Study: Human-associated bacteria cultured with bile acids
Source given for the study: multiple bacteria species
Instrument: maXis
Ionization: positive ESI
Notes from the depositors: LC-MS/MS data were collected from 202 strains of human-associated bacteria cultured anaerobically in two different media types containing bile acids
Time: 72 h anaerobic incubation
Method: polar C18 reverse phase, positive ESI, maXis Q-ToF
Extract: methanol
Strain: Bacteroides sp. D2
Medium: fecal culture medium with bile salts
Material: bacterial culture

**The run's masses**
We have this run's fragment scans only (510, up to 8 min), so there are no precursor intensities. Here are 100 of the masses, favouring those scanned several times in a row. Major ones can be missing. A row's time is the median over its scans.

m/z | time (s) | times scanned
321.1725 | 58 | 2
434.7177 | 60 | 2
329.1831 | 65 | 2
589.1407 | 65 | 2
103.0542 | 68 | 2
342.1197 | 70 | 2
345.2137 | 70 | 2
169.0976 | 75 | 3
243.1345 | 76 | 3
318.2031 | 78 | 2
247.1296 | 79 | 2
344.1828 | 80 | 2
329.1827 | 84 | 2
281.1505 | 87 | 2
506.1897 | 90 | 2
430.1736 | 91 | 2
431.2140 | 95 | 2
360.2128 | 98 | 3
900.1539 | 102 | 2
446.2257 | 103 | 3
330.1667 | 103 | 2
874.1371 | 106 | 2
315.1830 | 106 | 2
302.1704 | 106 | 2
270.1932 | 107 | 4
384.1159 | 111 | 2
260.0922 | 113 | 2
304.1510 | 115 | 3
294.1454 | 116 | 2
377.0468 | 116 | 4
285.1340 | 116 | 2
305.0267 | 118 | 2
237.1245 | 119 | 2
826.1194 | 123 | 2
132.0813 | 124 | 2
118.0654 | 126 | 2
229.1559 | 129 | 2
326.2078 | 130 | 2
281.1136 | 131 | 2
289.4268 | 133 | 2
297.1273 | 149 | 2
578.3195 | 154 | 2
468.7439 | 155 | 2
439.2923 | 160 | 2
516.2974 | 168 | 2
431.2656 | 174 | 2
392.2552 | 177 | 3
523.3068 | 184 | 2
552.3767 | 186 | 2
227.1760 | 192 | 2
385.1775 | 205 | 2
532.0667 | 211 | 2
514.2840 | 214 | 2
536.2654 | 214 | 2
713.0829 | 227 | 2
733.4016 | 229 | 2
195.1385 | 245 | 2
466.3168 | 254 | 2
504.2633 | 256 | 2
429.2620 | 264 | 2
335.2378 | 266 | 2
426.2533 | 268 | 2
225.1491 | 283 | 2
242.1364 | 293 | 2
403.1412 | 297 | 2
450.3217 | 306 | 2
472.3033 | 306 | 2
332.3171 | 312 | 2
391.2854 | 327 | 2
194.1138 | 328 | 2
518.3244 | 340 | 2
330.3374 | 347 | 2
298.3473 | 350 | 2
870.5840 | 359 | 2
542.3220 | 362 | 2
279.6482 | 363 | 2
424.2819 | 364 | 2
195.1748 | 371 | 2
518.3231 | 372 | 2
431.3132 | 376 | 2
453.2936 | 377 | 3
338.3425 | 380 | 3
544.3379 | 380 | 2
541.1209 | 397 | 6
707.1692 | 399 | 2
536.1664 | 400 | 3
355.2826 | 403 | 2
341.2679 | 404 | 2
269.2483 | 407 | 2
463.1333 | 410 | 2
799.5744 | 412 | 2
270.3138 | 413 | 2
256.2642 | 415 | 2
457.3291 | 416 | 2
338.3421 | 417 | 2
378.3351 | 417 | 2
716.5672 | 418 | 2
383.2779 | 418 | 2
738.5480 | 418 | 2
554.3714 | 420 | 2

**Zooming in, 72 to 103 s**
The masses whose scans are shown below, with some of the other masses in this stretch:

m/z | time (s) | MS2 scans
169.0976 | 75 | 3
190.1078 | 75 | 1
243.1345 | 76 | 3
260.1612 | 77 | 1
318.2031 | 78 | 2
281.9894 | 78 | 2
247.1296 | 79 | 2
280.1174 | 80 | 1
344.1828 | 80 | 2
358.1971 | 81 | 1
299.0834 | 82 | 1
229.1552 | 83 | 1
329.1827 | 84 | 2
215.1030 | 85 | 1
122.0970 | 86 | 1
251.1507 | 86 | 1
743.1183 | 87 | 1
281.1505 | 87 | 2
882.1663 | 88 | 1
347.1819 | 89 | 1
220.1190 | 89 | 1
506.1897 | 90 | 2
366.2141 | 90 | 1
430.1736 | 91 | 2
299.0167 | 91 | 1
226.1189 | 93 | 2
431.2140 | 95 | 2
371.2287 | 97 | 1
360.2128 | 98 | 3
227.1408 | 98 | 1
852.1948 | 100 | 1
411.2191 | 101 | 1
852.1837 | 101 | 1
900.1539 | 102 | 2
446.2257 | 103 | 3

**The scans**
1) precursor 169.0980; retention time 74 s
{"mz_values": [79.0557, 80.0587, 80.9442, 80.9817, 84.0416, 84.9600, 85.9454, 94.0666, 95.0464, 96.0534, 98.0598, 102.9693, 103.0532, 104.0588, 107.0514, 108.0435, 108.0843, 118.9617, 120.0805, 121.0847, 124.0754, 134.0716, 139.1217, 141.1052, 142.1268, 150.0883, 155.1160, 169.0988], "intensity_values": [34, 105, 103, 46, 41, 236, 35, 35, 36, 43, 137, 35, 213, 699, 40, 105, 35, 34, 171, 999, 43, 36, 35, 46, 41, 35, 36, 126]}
Ion formula probably C8H13N2O2+.

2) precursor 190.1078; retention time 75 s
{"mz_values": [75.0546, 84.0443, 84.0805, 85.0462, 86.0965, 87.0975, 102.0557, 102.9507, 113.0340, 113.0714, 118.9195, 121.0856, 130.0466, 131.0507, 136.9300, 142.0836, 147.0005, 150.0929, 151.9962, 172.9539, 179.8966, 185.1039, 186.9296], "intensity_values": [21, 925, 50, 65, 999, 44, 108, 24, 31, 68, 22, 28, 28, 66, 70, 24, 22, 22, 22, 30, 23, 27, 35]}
Composition C8H16NO4+; not identified further. Confidence 0.98. Class: Carboxylic acids and derivatives. A better scan would help confirm this.
Assigned peaks: 102.0557 C4H8NO2+; 86.0965 C5H12N+; 84.0805 C5H10N+; 84.0443 C4H6NO+

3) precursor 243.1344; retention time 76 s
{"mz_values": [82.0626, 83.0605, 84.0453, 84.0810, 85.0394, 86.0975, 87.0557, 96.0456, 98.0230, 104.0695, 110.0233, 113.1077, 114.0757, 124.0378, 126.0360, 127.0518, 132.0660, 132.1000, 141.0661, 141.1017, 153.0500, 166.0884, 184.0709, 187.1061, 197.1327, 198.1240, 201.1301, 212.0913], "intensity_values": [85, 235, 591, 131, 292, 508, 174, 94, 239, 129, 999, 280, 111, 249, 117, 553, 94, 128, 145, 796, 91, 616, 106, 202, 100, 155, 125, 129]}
Ion formula probably C11H19N2O4+. Confidence 0.76.
Assigned peaks: 212.0913 C10H14NO4+; 141.1017 C7H13N2O+; 141.0661 C6H9N2O2+; 132.0660 C5H10NO3+; 113.1077 C6H13N2+; 110.0233 C5H4NO2+; 98.0230 C4H4NO2+; 96.0456 C5H6NO+; 87.0557 C3H7N2O+; 86.0975 C5H12N+; 85.0394 C3H5N2O+; 84.0810 C5H10N+; 84.0453 C4H6NO+; 83.0605 C4H7N2+

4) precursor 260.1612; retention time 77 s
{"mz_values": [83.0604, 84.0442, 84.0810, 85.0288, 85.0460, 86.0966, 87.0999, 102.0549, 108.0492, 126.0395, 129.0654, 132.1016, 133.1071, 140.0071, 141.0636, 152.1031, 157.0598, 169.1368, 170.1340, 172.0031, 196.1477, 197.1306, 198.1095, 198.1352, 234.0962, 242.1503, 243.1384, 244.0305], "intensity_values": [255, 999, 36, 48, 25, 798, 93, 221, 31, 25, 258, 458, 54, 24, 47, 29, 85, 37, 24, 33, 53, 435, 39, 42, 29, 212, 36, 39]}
[M+H]+ of C11H21N3O4; a weak lead is Gln-Leu, CC(C)CC(NC(=O)C(N)CCC(N)=O)C(=O)O or something close to it. Confidence 0.53.
Assigned peaks: 242.1503 C11H20N3O3+; 157.0598 C6H9N2O3+; 132.1016 C6H14NO2+; 129.0654 C5H9N2O2+; 102.0549 C4H8NO2+; 86.0966 C5H12N+; 85.0288 C4H5O2+; 84.0442 C4H6NO+; 83.0604 C4H7N2+

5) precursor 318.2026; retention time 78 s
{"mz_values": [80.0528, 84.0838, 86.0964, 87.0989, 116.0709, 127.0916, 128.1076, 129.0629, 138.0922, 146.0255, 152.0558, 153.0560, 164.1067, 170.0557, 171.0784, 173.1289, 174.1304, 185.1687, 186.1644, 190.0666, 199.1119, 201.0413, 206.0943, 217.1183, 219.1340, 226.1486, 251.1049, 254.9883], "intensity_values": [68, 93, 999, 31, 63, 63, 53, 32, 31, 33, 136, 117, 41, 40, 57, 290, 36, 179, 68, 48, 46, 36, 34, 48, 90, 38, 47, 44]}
Ion C14H28N3O5+, likely [M+H]+ of C14H27N3O5; structure open. Confidence 0.82.
Assigned peaks: 219.1340 C9H19N2O4+; 217.1183 C9H17N2O4+; 173.1289 C8H17N2O2+; 164.1067 C10H14NO+; 152.0558 C4H10NO5+; 128.1076 C7H14NO+; 116.0709 C5H10NO2+; 86.0964 C5H12N+
Chance of each structure for C14H27N3O5 [M+H]+: Leu-Ser-Val, CC(C)CC(N)C(=O)NC(CO)C(=O)NC(C(=O)O)C(C)C: 14%; Ser-Ile-Val, CCC(C)C(NC(=O)C(N)CO)C(=O)NC(C(=O)O)C(C)C: 11%; Val-Ile-Ser, CCC(C)C(NC(=O)C(N)C(C)C)C(=O)NC(CO)C(=O)O: 8%; Val-Leu-Ser, CC(C)CC(NC(=O)C(N)C(C)C)C(=O)NC(CO)C(=O)O: 7%; Ser-Leu-Val, CC(C)CC(NC(=O)C(N)CO)C(=O)NC(C(=O)O)C(C)C: 7%; not listed: 53%

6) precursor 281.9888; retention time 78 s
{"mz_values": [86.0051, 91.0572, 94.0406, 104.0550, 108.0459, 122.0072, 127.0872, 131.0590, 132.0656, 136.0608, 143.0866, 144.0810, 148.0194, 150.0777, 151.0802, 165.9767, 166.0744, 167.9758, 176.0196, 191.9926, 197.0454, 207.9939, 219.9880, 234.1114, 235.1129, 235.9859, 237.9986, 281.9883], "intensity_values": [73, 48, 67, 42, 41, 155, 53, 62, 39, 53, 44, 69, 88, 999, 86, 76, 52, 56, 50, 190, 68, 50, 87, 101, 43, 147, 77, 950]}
Ion formula probably C11H8NO4S2+.

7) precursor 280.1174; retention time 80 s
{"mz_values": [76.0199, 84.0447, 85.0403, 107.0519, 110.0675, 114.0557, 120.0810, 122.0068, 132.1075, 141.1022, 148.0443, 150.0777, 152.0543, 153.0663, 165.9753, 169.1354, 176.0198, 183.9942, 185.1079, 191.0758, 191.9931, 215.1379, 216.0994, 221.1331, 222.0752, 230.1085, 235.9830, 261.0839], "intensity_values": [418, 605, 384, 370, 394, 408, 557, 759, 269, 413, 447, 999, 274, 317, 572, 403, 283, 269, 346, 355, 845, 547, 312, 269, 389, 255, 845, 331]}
Composition C14H18NO5+; not identified further. A better scan would help confirm this. Much of the strong signal is not assigned to this ion.

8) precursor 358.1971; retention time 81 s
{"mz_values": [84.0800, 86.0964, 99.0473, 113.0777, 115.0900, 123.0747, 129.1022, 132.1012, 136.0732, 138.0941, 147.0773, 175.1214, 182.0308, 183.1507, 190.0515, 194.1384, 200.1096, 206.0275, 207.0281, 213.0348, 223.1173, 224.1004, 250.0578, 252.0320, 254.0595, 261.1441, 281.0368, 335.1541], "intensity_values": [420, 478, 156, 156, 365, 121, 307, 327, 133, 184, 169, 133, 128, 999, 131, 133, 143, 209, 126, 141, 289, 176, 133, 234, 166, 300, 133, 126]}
Ion formula probably C16H28N3O6+. A better scan would help confirm this.

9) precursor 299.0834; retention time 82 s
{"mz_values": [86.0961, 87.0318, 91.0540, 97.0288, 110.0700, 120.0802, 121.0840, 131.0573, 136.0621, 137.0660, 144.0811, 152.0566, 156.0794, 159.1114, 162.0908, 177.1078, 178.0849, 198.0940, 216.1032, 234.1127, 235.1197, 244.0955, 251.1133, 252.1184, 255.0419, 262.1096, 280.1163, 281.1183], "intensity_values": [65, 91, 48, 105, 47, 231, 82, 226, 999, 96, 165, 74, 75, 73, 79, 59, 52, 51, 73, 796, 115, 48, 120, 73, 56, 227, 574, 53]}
Fragments with one fitting formula: 144.0811 C10H10N+, 120.0802 C8H10N+, 86.0961 C5H12N+. Often a marker: 120.0802 (phenylalanine immonium); isomers are possible.

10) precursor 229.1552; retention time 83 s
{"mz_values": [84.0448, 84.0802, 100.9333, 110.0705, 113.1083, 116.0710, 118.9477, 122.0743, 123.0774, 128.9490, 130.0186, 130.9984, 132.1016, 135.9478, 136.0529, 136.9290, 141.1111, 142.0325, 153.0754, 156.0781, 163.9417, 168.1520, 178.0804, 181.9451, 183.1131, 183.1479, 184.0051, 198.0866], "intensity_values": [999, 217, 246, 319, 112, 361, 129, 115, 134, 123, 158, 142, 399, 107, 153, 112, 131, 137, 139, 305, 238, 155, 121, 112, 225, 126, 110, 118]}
Ion formula probably C11H21N2O3+. A better scan would help confirm this.

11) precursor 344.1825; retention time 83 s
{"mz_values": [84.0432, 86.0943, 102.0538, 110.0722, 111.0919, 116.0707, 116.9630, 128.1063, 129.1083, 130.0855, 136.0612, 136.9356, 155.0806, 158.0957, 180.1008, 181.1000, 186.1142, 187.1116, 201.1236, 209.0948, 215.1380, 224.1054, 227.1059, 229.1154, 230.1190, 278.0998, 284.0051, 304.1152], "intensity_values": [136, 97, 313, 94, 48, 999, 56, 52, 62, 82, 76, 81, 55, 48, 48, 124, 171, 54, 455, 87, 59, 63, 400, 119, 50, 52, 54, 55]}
[M+H]+ of C15H25N3O6; a weak lead is Glu-Val-Pro, CC(C)C(NC(=O)C(N)CCC(=O)O)C(=O)N1CCCC1C(=O)O or something close to it. Confidence 0.67.
Assigned peaks: 227.1059 C13H13N3O+•; 215.1380 C10H19N2O3+; 201.1236 C9H17N2O3+; 187.1116 C13H15O+; 186.1142 C12H14N2+•; 180.1008 C10H14NO2+; 158.0957 C11H12N+; 155.0806 C7H11N2O2+; 136.0612 C4H10NO4+; 130.0855 C6H12NO2+; 128.1063 C7H14NO+; 116.0707 C5H10NO2+; 111.0919 C6H11N2+; 110.0722 C5H8N3+

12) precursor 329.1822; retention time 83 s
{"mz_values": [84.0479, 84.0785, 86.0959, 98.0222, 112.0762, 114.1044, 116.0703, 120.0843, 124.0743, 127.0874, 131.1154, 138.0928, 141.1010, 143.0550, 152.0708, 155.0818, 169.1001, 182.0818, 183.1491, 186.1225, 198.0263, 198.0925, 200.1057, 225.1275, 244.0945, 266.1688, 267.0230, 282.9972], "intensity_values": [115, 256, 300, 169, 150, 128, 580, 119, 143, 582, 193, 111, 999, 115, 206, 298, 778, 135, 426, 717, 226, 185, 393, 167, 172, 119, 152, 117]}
Composition C14H25N4O5+; not identified further. A better scan would help confirm this.

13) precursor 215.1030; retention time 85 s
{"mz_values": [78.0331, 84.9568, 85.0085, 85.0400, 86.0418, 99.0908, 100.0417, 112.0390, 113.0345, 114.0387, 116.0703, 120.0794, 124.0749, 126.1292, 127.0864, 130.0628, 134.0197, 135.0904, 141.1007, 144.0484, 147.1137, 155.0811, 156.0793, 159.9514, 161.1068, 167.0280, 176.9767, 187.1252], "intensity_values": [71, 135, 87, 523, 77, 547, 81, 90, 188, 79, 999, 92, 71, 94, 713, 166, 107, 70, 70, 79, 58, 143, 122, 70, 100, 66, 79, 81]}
Ion C9H15N2O4+, likely [M+H]+ of C9H14N2O4; structure open. Confidence 0.81. Class: Carboxylic acids and derivatives.
Assigned peaks: 155.0811 C7H11N2O2+; 127.0864 C6H11N2O+; 124.0749 C7H10NO+; 116.0703 C5H10NO2+; 113.0345 C4H5N2O2+; 112.0390 C5H6NO2+; 99.0908 C5H11N2+; 85.0400 C3H5N2O+; 78.0331 C5H4N+

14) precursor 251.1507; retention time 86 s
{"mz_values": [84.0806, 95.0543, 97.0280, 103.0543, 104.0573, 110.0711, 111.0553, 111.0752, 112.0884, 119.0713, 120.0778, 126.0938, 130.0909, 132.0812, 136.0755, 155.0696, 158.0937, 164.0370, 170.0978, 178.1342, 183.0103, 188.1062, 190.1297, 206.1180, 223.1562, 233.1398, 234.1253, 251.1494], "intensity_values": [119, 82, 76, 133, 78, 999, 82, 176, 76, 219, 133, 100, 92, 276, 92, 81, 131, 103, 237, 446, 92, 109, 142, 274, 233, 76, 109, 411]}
Ion formula probably C12H19N4O2+. Confidence 0.55.
Assigned peaks: 251.1494 C12H19N4O2+ (precursor); 234.1253 C12H16N3O2+; 233.1398 C12H17N4O+; 223.1562 C11H19N4O+; 178.1342 C10H16N3+; 136.0755 C8H10NO+; 132.0812 C9H10N+; 120.0778 C3H10N3O2+; 111.0553 C5H7N2O+; 110.0711 C5H8N3+; 103.0543 C8H7+; 97.0280 C5H5O2+; 84.0806 C5H10N+

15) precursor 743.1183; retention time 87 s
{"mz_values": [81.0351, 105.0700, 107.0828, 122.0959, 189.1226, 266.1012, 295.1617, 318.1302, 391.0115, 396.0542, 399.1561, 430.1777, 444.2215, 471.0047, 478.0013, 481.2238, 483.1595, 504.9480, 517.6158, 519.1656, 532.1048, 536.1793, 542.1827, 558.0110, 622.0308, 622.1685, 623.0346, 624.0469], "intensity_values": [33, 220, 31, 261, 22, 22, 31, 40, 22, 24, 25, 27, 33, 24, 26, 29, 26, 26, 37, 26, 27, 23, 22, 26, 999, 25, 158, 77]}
Fragments with one fitting formula: 122.0959 C8H12N+, 105.0700 C8H9+.

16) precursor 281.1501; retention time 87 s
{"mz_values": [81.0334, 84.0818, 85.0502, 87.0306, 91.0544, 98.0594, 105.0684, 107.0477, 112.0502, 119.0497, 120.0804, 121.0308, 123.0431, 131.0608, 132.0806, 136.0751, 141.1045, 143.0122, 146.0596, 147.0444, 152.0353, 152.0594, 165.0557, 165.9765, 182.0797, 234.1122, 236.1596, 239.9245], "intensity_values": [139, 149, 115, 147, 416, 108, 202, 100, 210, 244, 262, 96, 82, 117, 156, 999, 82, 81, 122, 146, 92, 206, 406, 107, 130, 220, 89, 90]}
Ion formula probably C14H21N2O4+. Confidence 0.54.
Assigned peaks: 234.1122 C13H16NO3+; 165.0557 C9H9O3+; 152.0353 C7H6NO3+; 147.0444 C9H7O2+; 146.0596 C9H8NO+; 136.0751 C8H10NO+; 132.0806 C9H10N+; 131.0608 C8H7N2+; 123.0431 C7H7O2+; 120.0804 C8H10N+; 119.0497 C8H7O+; 98.0594 C5H8NO+; 91.0544 C7H7+; 84.0818 C5H10N+; 81.0334 C5H5O+
Chance of each structure for C14H20N2O4 [M+H]+: 2-(5-aminopentanoylamino)-3-(4-hydroxyphenyl)propanoic acid, NCCCCC(=O)NC(Cc1ccc(O)cc1)C(=O)O: 7%; 2-(4-aminopentanoylamino)-3-(4-hydroxyphenyl)propanoic acid, CC(N)CCC(=O)NC(Cc1ccc(O)cc1)C(=O)O: 5%; CC(C)(N)CC(=O)NC(Cc1ccc(O)cc1)C(=O)O: 4%; CC(C)CNC(=O)NC(Cc1ccc(O)cc1)C(=O)O: 3%; CCC(C)NC(=O)NC(Cc1ccc(O)cc1)C(=O)O: 3%; not listed: 78%

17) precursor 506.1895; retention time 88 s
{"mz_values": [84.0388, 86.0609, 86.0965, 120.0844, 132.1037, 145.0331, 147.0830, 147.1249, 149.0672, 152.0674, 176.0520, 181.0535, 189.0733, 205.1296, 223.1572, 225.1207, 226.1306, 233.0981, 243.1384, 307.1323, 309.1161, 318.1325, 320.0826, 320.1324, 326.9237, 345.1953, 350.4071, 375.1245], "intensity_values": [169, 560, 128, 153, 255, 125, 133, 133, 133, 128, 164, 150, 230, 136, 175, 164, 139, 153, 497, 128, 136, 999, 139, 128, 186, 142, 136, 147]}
Fragments with one fitting formula: 147.1249 C5H15N4O+, 86.0965 C5H12N+, 86.0609 C4H8NO+.

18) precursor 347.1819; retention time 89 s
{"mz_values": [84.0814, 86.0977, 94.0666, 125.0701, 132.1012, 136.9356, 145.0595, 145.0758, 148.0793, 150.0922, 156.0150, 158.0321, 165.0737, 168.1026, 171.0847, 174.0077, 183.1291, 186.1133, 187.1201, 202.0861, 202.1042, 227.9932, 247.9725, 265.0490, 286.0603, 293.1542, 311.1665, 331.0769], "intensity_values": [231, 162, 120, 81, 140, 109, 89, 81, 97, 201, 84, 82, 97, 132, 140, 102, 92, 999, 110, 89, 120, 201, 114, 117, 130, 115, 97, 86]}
Fragments with one fitting formula: 150.0922 C9H12NO+, 145.0758 C9H9N2+, 84.0814 C5H10N+. Often a marker: 84.0814 (lysine or pipecolate immonium); isomers are possible.

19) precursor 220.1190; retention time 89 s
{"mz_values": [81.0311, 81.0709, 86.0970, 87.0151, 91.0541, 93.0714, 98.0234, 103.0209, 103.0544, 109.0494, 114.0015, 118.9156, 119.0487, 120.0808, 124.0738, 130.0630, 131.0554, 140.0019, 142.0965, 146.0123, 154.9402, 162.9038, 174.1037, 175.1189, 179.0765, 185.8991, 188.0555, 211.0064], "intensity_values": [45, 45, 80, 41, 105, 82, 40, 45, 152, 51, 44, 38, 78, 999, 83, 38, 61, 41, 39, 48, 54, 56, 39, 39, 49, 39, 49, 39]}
[M+H]+ of C9H17NO5; a weak lead is pantothenic acid, CC(C)(CO)C(O)C(=O)NCCC(=O)O or something close to it. A better scan would help confirm this. Confidence 0.58.
Assigned peaks: 120.0808 C8H10N+; 119.0487 C8H7O+; 109.0494 C3H9O4+; 103.0544 C8H7+; 98.0234 C4H4NO2+; 91.0541 C7H7+; 86.0970 C5H12N+; 81.0709 C6H9+
Chance of each structure for C9H17NO5 [M+H]+: pantothenic acid, CC(C)(CO)C(O)C(=O)NCCC(=O)O: 35%; not listed: 65%

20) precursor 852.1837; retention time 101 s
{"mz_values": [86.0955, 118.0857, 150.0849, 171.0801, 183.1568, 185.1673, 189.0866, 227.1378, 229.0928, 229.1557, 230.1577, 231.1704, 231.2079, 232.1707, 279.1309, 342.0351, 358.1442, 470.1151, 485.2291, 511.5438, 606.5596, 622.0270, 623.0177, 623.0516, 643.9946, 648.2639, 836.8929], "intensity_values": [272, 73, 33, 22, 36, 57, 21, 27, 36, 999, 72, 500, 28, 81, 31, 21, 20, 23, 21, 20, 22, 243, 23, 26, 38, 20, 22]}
Fragments with one fitting formula: 118.0857 C5H12NO2+, 86.0955 C5H12N+. Often a marker: 86.0955 (leucine or isoleucine immonium); isomers are possible.

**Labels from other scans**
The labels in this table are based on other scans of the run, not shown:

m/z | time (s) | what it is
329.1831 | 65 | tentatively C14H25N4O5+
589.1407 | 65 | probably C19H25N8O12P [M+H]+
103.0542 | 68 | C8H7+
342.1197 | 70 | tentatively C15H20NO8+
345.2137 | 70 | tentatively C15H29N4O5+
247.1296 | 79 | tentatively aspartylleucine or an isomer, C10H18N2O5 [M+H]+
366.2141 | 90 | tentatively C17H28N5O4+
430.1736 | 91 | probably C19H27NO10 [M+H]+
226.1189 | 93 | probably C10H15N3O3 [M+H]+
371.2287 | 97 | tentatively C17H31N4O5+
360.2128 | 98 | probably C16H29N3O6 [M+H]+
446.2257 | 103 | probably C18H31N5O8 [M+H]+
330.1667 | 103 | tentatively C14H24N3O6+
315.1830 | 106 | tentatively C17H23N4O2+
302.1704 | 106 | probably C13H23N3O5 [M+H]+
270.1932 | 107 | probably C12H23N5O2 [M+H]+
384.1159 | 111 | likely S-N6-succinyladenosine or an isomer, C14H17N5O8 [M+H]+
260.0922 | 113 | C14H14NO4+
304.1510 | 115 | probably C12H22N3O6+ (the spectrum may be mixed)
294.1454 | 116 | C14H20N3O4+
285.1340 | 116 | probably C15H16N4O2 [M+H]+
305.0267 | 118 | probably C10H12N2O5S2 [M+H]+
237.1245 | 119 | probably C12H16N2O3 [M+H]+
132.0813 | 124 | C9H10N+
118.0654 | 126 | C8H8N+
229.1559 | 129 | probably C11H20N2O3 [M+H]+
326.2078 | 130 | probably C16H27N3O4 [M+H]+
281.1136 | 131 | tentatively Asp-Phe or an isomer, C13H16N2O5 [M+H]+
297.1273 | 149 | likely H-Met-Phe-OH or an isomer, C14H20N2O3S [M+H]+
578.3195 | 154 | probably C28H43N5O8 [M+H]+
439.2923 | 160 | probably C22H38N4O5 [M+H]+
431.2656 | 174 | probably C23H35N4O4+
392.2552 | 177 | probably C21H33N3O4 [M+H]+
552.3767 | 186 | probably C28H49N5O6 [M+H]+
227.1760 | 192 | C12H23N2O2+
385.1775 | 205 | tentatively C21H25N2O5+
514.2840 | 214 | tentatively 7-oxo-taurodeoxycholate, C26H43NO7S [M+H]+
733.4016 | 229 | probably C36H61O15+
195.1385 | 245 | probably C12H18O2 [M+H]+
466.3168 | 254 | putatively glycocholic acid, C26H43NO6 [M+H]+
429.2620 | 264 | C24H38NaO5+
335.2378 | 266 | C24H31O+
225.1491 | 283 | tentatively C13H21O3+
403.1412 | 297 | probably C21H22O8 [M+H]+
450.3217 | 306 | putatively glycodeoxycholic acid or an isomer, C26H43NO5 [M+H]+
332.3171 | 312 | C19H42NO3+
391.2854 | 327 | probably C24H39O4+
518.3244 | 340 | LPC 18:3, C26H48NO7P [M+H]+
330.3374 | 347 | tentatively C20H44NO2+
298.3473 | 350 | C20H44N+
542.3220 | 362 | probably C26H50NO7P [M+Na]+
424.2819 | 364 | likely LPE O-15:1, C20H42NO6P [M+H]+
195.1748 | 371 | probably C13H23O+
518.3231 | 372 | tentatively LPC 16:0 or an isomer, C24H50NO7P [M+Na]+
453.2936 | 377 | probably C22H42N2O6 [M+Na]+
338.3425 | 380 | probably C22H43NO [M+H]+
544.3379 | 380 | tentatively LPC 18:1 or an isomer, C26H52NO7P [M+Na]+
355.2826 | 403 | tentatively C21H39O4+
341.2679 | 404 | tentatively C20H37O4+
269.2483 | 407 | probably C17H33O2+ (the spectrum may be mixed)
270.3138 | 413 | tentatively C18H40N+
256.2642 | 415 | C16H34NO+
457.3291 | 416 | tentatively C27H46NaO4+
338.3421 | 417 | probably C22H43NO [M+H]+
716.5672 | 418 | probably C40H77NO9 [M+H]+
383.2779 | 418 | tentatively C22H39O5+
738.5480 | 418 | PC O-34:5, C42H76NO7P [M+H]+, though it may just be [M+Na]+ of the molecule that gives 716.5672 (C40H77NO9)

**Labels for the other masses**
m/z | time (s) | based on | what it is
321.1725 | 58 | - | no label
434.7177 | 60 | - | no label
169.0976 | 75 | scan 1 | tentatively C8H13N2O2+
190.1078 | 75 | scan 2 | probably C8H16NO4+
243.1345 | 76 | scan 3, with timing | probably [M+H-NH3]+ of the molecule that gives 260.1612 (tentatively Gln-Leu or an isomer)
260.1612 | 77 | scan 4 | tentatively Gln-Leu or an isomer, C11H21N3O4 [M+H]+
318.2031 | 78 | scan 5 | probably C14H27N3O5 [M+H]+
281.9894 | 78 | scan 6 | tentatively C11H8NO4S2+
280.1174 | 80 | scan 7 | probably C14H18NO5+ (the spectrum may be mixed)
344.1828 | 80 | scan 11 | tentatively Glu-Val-Pro or an isomer, C15H25N3O6 [M+H]+
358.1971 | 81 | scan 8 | tentatively C16H28N3O6+
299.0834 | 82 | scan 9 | no label
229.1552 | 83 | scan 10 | tentatively C11H21N2O3+
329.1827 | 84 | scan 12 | probably C14H25N4O5+
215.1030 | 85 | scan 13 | probably C9H14N2O4 [M+H]+
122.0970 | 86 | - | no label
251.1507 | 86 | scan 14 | tentatively C12H19N4O2+
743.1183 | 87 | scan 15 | no label
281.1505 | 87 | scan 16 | tentatively C14H21N2O4+
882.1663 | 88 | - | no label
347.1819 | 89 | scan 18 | no label
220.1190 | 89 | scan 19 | tentatively pantothenic acid or an isomer, C9H17NO5 [M+H]+
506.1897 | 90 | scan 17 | no label
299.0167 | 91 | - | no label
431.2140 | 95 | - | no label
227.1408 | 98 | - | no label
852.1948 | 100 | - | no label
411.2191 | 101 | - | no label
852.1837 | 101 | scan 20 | no label
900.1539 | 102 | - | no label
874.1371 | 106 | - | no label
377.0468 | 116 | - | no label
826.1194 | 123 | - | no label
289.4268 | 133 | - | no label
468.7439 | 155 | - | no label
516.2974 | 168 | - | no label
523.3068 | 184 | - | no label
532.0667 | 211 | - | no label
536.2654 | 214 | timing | probably [M+Na]+ of the molecule that gives 514.2840 (tentatively 7-oxo-taurodeoxycholate)
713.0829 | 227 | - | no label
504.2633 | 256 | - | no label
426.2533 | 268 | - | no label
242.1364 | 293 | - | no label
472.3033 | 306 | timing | probably [M+Na]+ of the molecule that gives 450.3217 (putatively glycodeoxycholic acid or an isomer)
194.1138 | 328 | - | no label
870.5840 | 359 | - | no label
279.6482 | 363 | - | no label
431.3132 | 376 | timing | probably [M+H]+ of the molecule that gives 453.2936 (C22H42N2O6)
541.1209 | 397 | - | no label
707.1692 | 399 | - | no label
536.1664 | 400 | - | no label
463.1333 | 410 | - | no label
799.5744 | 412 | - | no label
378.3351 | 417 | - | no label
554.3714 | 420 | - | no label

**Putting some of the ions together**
- At 77 s, 2 masses probably come from one molecule, tentatively Gln-Leu or an isomer (C11H21N3O4): 260.1612 [M+H]+ and 243.1345 [M+H-NH3]+.
- At 214 s, 2 masses probably come from one molecule, tentatively 7-oxo-taurodeoxycholate (C26H43NO7S): 514.2840 [M+H]+ and 536.2654 [M+Na]+.
- At 306 s, 2 masses probably come from one molecule, putatively glycodeoxycholic acid or an isomer (C26H43NO5): 450.3217 [M+H]+ and 472.3033 [M+Na]+.
- At 377 s, 2 masses probably come from one molecule, C22H42N2O6: 453.2936 [M+Na]+ and 431.3132 [M+H]+.